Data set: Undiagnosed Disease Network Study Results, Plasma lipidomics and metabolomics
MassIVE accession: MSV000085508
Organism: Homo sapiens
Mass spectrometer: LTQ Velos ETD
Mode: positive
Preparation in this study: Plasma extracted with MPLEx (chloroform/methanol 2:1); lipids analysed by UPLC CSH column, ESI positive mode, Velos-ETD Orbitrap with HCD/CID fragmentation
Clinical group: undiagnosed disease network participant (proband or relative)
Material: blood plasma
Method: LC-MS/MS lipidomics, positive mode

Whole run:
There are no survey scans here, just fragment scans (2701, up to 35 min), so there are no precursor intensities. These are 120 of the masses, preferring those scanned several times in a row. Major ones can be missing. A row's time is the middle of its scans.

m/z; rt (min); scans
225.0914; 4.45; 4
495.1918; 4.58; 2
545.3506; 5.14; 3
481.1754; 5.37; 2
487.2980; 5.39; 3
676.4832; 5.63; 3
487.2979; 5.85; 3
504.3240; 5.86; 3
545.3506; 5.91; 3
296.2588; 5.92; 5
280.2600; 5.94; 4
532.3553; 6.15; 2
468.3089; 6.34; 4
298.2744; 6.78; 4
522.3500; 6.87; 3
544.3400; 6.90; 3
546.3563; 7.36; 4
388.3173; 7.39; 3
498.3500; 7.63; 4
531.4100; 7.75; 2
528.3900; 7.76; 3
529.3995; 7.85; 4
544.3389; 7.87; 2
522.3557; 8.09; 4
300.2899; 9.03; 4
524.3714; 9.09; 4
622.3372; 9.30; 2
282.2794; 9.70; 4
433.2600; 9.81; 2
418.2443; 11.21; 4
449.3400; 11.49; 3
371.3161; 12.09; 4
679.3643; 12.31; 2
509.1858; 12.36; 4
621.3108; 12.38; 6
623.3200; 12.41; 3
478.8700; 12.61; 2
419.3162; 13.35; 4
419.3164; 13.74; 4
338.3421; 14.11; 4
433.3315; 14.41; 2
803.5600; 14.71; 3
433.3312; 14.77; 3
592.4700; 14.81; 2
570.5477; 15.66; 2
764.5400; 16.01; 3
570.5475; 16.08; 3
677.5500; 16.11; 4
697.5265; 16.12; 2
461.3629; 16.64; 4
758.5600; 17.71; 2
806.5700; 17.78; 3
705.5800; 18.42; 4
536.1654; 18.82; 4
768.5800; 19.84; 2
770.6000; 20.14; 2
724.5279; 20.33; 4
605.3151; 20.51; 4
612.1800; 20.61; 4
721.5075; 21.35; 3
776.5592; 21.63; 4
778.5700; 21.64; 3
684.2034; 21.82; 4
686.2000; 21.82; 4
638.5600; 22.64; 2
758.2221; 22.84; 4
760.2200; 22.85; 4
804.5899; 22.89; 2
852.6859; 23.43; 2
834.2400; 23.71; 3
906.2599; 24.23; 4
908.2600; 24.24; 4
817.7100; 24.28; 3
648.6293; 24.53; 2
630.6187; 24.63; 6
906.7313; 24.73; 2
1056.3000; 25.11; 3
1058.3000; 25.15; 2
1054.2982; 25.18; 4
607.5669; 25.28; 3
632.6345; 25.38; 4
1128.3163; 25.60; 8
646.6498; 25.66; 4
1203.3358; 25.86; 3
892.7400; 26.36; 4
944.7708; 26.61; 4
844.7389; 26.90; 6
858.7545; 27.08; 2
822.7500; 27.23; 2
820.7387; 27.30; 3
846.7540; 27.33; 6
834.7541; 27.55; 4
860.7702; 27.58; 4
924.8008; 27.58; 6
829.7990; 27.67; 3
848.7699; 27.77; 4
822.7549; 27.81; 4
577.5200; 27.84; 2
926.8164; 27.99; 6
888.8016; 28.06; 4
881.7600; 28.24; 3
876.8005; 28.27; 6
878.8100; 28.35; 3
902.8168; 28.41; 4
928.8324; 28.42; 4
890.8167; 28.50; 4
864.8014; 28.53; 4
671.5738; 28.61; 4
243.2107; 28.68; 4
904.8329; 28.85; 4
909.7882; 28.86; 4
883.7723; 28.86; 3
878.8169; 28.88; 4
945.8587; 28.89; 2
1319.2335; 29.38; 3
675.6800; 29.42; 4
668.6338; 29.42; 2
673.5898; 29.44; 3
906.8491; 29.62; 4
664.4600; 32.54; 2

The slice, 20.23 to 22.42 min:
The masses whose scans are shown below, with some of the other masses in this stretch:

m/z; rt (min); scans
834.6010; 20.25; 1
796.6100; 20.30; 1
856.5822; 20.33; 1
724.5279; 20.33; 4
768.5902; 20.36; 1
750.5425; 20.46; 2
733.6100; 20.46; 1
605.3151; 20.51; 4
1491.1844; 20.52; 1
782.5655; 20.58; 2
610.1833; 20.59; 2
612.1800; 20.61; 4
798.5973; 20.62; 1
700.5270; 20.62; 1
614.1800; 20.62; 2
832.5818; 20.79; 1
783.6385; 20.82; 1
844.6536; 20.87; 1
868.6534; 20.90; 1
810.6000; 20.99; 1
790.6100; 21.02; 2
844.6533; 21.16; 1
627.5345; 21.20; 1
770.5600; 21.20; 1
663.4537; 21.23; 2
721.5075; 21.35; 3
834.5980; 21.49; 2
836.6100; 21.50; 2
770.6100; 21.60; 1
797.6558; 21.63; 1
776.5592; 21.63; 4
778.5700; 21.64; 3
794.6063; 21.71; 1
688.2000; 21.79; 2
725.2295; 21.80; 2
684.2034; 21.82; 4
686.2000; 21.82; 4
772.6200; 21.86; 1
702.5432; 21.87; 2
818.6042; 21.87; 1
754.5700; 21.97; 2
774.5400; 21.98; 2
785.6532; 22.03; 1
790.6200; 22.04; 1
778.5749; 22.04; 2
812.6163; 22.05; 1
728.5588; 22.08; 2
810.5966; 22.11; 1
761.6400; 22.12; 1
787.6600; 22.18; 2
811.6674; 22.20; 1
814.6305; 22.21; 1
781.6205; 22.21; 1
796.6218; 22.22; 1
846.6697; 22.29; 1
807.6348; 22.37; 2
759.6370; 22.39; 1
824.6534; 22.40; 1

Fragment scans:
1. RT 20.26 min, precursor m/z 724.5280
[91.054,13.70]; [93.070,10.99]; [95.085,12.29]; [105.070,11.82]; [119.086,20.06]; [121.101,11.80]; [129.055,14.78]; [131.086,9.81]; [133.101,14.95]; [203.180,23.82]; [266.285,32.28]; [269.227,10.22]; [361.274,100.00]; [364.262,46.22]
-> The ion is C41H75NO7P+. Class: Glycerophospholipids.
Fragment ions:
91.054 = C7H7+
93.070 = C7H9+
95.085 = C7H11+
105.070 = C8H9+
119.086 = C9H11+
121.101 = C9H13+
129.055 = C6H9O3+
131.086 = C10H11+
133.101 = C10H13+
203.180 = C15H23+
266.285 = C18H36N+
269.227 = C20H29+
361.274 = C23H37O3+
364.262 = C18H39NO4P+

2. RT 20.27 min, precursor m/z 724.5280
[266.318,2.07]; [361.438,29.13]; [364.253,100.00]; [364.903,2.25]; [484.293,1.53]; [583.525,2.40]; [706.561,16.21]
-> Likely the lipid PE 36:3 (C41H76NO8P, [M+H-H2O]+).

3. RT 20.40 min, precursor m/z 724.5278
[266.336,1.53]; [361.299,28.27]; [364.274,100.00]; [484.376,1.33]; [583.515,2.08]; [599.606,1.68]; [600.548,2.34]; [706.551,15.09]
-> Tentatively the lipid PE 36:3 (C41H76NO8P, [M+H-H2O]+). A better scan would help confirm this.

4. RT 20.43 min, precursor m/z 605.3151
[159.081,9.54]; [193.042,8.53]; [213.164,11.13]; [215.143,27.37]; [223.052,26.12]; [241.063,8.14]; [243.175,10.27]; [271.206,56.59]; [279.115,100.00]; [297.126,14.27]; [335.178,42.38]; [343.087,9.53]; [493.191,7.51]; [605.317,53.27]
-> [M+H]+ of Bis (2,4-di-tert-butylphenyl) pentaerythritol diphosphite (C33H50O6P2); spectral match. CC(C)(C)c1ccc(OP2OCC3(CO2)COP(Oc2ccc(C(C)(C)C)cc2C(C)(C)C)OC3)c(C(C)(C)C)c1.
Fragment ions:
159.081 = C11H11O+
213.164 = C16H21+
215.143 = C15H19O+
223.052 = C11H12O3P+
243.175 = C17H23O+
271.206 = C19H27O+
279.115 = C15H20O3P+
335.178 = C19H28O3P+
605.317 = C33H51O6P2+ precursor

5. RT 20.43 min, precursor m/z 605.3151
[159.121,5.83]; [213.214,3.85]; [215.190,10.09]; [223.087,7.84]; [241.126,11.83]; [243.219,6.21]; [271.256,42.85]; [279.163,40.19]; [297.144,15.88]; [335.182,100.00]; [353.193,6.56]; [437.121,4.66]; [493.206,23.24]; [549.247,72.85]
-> The ion is C33H51O6P2+. A better scan would help confirm this. Much of the strong signal is not assigned to this ion.

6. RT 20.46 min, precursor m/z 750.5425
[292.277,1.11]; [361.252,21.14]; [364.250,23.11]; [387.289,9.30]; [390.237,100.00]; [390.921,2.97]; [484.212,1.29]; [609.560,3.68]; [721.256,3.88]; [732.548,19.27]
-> Ion formula probably C43H77NO7P+. A better scan would help confirm this.

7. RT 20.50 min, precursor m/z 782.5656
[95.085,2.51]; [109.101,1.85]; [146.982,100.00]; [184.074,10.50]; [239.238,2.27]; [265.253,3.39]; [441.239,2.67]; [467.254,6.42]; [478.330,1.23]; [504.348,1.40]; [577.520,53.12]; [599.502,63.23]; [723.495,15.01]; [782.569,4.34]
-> Lipid PC 34:1 (C42H82NO8P, [M+Na]+); chains and positions are not fixed.
Fragment ions:
146.982 = C2H5NaO4P+
467.254 = C23H41NaO6P+
577.520 = C37H69O4+
723.495 = C39H73NaO8P+ (loss of C3H9N)
782.569 = C42H82NNaO8P+ precursor

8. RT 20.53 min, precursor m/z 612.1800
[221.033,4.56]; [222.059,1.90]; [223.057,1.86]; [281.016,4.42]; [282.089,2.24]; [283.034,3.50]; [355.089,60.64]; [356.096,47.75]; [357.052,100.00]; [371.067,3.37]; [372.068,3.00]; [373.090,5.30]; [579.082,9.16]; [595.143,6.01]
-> Likely siloxane background ion. A better scan would help confirm this.

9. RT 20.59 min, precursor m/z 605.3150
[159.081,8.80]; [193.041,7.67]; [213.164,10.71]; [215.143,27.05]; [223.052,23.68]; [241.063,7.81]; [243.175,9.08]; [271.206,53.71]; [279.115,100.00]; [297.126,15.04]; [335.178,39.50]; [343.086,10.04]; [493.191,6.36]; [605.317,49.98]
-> [M+H]+ of Bis (2,4-di-tert-butylphenyl) pentaerythritol diphosphite (C33H50O6P2); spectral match. CC(C)(C)c1ccc(OP2OCC3(CO2)COP(Oc2ccc(C(C)(C)C)cc2C(C)(C)C)OC3)c(C(C)(C)C)c1.
Fragment ions:
159.081 = C11H11O+
213.164 = C16H21+
215.143 = C15H19O+
223.052 = C11H12O3P+
243.175 = C17H23O+
271.206 = C19H27O+
279.115 = C15H20O3P+
335.178 = C19H28O3P+
605.317 = C33H51O6P2+ precursor

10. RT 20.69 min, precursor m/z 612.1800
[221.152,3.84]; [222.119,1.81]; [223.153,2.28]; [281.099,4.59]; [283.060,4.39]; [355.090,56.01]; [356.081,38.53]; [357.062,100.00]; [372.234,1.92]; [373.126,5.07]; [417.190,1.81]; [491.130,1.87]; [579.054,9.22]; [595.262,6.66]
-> Likely siloxane background ion. A better scan would help confirm this.

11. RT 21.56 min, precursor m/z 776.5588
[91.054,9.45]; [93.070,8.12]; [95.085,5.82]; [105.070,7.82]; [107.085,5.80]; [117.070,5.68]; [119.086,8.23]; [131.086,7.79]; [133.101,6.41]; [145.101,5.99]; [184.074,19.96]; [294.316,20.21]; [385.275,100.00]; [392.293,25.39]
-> The ion is C45H79NO7P+. Class: Glycerophospholipids.
Fragment ions:
91.054 = C7H7+
93.070 = C7H9+
95.085 = C7H11+
105.070 = C8H9+
107.085 = C8H11+
117.070 = C9H9+
119.086 = C9H11+
131.086 = C10H11+
133.101 = C10H13+
145.101 = C11H13+
184.074 = C5H15NO4P+
294.316 = C20H40N+
385.275 = C25H37O3+
392.293 = C20H43NO4P+

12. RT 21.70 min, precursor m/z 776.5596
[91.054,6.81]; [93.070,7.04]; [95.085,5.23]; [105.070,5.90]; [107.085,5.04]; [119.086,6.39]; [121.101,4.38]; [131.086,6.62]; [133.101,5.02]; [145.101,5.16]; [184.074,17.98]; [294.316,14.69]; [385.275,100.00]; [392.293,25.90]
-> The ion is C45H79NO7P+. Class: Glycerophospholipids.
Fragment ions:
91.054 = C7H7+
93.070 = C7H9+
95.085 = C7H11+
105.070 = C8H9+
107.085 = C8H11+
119.086 = C9H11+
121.101 = C9H13+
131.086 = C10H11+
133.101 = C10H13+
145.101 = C11H13+
184.074 = C5H15NO4P+
294.316 = C20H40N+
385.275 = C25H37O3+
392.293 = C20H43NO4P+

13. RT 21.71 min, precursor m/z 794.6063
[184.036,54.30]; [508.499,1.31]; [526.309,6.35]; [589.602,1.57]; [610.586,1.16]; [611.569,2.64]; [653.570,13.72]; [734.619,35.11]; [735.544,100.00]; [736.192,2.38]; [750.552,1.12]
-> Ion formula probably C46H85NO7P+.

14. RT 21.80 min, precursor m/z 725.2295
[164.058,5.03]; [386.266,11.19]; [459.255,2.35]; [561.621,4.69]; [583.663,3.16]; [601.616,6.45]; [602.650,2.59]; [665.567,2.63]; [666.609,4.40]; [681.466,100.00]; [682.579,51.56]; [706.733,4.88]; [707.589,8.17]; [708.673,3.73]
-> Ion formula probably C33H41O18+. A better scan would help confirm this. Much of the strong signal is not assigned to this ion.

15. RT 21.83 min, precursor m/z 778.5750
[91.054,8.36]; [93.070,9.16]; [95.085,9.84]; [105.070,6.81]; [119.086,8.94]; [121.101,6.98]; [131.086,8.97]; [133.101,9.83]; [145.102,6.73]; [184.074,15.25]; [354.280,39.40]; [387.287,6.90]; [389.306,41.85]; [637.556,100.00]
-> The ion is C45H81NO7P+. Class: Glycerophospholipids.
Fragment ions:
91.054 = C7H7+
93.070 = C7H9+
95.085 = C7H11+
105.070 = C8H9+
119.086 = C9H11+
121.101 = C9H13+
131.086 = C10H11+
133.101 = C10H13+
145.102 = C11H13+
184.074 = C5H15NO4P+
354.280 = C24H36NO+
389.306 = C25H41O3+
637.556 = C43H73O3+

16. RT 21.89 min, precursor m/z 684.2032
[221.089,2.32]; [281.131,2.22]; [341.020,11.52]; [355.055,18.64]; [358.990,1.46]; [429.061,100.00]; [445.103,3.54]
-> Likely siloxane background ion. A better scan would help confirm this.

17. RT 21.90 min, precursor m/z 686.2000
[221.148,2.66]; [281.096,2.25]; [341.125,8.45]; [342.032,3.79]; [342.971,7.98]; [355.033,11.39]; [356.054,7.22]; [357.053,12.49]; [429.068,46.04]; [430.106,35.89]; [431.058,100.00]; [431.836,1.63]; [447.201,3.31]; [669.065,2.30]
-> Likely siloxane background ion. A better scan would help confirm this.

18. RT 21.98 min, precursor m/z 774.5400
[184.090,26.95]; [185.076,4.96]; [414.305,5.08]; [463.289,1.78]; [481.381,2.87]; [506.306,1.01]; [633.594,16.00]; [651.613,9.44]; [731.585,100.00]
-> Ion formula probably C43H78NNaO7P+. A better scan would help confirm this. Much of the strong signal is not assigned to this ion.

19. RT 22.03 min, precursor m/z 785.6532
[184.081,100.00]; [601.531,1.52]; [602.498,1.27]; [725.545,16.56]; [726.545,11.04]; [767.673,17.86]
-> Ion formula probably C45H90N2O6P+. A better scan would help confirm this.

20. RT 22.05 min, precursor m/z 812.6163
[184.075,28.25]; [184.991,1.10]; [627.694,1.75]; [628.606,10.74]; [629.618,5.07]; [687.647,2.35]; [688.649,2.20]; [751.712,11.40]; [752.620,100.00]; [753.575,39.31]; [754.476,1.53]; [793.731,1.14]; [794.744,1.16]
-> The ion is C46H87NO8P+.

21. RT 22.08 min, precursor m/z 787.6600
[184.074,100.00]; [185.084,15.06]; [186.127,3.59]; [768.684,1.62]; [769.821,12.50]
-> Tentatively the lipid SM 40:2;O2 (C45H89N2O6P, [M+H]+). The selected precursor is its M+2 isotope peak.

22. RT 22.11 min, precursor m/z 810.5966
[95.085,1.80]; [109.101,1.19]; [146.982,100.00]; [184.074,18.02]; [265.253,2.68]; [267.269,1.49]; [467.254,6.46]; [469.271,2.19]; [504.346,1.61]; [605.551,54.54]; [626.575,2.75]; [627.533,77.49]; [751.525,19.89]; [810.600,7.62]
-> Ion formula probably C44H86NNaO8P+. A better scan would help confirm this.
Fragment ions:
146.982 = C2H5NaO4P+
467.254 = C23H41NaO6P+
605.551 = C39H73O4+
627.533 = C39H72NaO4+
751.525 = C41H77NaO8P+ (loss of C3H9N)
810.600 = C44H86NNaO8P+ precursor

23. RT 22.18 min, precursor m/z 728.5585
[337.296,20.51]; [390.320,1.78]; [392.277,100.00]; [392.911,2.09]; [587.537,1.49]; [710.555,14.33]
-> Ion formula probably C41H79NO7P+.

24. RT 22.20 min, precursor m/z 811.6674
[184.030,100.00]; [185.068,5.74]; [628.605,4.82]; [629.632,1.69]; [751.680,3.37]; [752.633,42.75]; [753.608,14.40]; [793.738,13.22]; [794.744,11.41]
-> Tentatively the lipid SM 42:3;O2 (C47H91N2O6P, [M+H]+). A better scan would help confirm this.
Fragment ions:
185.068 = C4H14N2O4P+
628.605 = C42H78NO2+
752.633 = C45H87NO5P+ (loss of C2H5NO)

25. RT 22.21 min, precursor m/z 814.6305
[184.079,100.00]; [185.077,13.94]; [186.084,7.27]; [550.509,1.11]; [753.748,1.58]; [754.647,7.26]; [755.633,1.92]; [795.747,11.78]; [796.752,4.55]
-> Ion formula probably C46H89NO8P+. A better scan would help confirm this. Much of the strong signal is not assigned to this ion.

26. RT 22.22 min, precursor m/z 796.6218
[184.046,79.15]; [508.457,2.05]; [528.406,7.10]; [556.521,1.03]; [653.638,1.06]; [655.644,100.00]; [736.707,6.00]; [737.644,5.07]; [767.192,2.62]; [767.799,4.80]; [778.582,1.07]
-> Ion formula probably C46H87NO7P+.

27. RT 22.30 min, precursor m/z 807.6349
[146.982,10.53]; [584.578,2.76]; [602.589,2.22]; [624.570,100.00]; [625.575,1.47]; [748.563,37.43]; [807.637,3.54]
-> Tentatively the lipid SM 40:2;O2 (C45H89N2O6P, [M+Na]+).
Fragment ions:
146.982 = C2H5NaO4P+
748.563 = C42H80NNaO6P+ (loss of C3H9N)
807.637 = C45H89N2NaO6P+ precursor

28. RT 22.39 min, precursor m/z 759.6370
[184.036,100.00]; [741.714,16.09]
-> Likely the lipid SM 38:1;O2 (C43H87N2O6P, [M+H]+). A better scan would help confirm this.
Fragment ions:
184.036 = C4H11NO5P+

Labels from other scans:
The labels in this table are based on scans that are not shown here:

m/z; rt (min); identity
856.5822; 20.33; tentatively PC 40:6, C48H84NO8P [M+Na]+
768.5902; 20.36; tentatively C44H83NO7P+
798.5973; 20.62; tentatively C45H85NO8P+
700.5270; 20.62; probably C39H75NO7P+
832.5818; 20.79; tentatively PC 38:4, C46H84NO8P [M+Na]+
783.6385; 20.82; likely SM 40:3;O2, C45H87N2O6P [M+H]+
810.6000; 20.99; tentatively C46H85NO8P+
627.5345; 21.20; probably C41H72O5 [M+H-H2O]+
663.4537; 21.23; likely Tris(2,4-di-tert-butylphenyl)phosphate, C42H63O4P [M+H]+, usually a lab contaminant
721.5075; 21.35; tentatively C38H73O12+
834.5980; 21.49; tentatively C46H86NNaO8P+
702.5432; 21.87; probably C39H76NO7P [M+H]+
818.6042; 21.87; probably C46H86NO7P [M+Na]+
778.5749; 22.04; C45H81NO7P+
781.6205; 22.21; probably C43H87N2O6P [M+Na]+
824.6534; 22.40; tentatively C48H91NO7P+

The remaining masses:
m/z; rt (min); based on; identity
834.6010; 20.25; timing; probably [M+H]+ of the molecule that gives 856.5822 (tentatively PC 40:6)
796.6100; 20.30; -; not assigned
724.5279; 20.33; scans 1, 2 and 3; likely PE 36:3, C41H76NO8P [M+H-H2O]+
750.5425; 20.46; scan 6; tentatively C43H77NO7P+
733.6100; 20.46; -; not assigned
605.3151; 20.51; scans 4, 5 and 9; putatively Bis (2,4-di-tert-butylphenyl) pentaerythritol diphosphite, C33H50O6P2 [M+H]+, usually a lab contaminant
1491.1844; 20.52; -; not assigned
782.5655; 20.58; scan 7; PC 34:1, C42H82NO8P [M+Na]+
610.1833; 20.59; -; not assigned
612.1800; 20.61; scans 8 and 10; probably a siloxane background ion
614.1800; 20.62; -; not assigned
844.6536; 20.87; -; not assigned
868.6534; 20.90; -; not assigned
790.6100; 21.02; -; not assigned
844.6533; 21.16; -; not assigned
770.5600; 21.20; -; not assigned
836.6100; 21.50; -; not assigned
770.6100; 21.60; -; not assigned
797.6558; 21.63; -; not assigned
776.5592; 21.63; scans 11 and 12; C45H79NO7P+
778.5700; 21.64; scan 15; C45H81NO7P+
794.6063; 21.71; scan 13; tentatively C46H85NO7P+
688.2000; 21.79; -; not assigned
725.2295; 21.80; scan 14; tentatively C33H41O18+ (the spectrum may be mixed)
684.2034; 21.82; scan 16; probably a siloxane background ion
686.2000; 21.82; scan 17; probably a siloxane background ion
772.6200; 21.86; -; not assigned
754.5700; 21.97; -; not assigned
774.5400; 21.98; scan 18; tentatively C43H78NNaO7P+ (the spectrum may be mixed)
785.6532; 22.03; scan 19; tentatively C45H90N2O6P+
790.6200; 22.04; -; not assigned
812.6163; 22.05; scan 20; probably C46H87NO8P+
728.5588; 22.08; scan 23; tentatively C41H79NO7P+
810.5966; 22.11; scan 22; tentatively C44H86NNaO8P+
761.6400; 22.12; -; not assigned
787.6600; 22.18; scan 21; perhaps an isotope peak of C45H90N2O6P+
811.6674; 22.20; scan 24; tentatively SM 42:3;O2, C47H91N2O6P [M+H]+
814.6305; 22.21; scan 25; tentatively C46H89NO8P+ (the spectrum may be mixed)
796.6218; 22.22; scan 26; tentatively C46H87NO7P+
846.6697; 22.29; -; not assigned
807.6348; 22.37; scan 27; tentatively SM 40:2;O2, C45H89N2O6P [M+Na]+
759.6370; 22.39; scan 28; likely SM 38:1;O2, C43H87N2O6P [M+H]+

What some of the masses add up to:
- At 20.33 min, 2 masses probably come from one molecule, tentatively PC 40:6 (C48H84NO8P): 856.5822 [M+Na]+ and 834.6010 [M+H]+.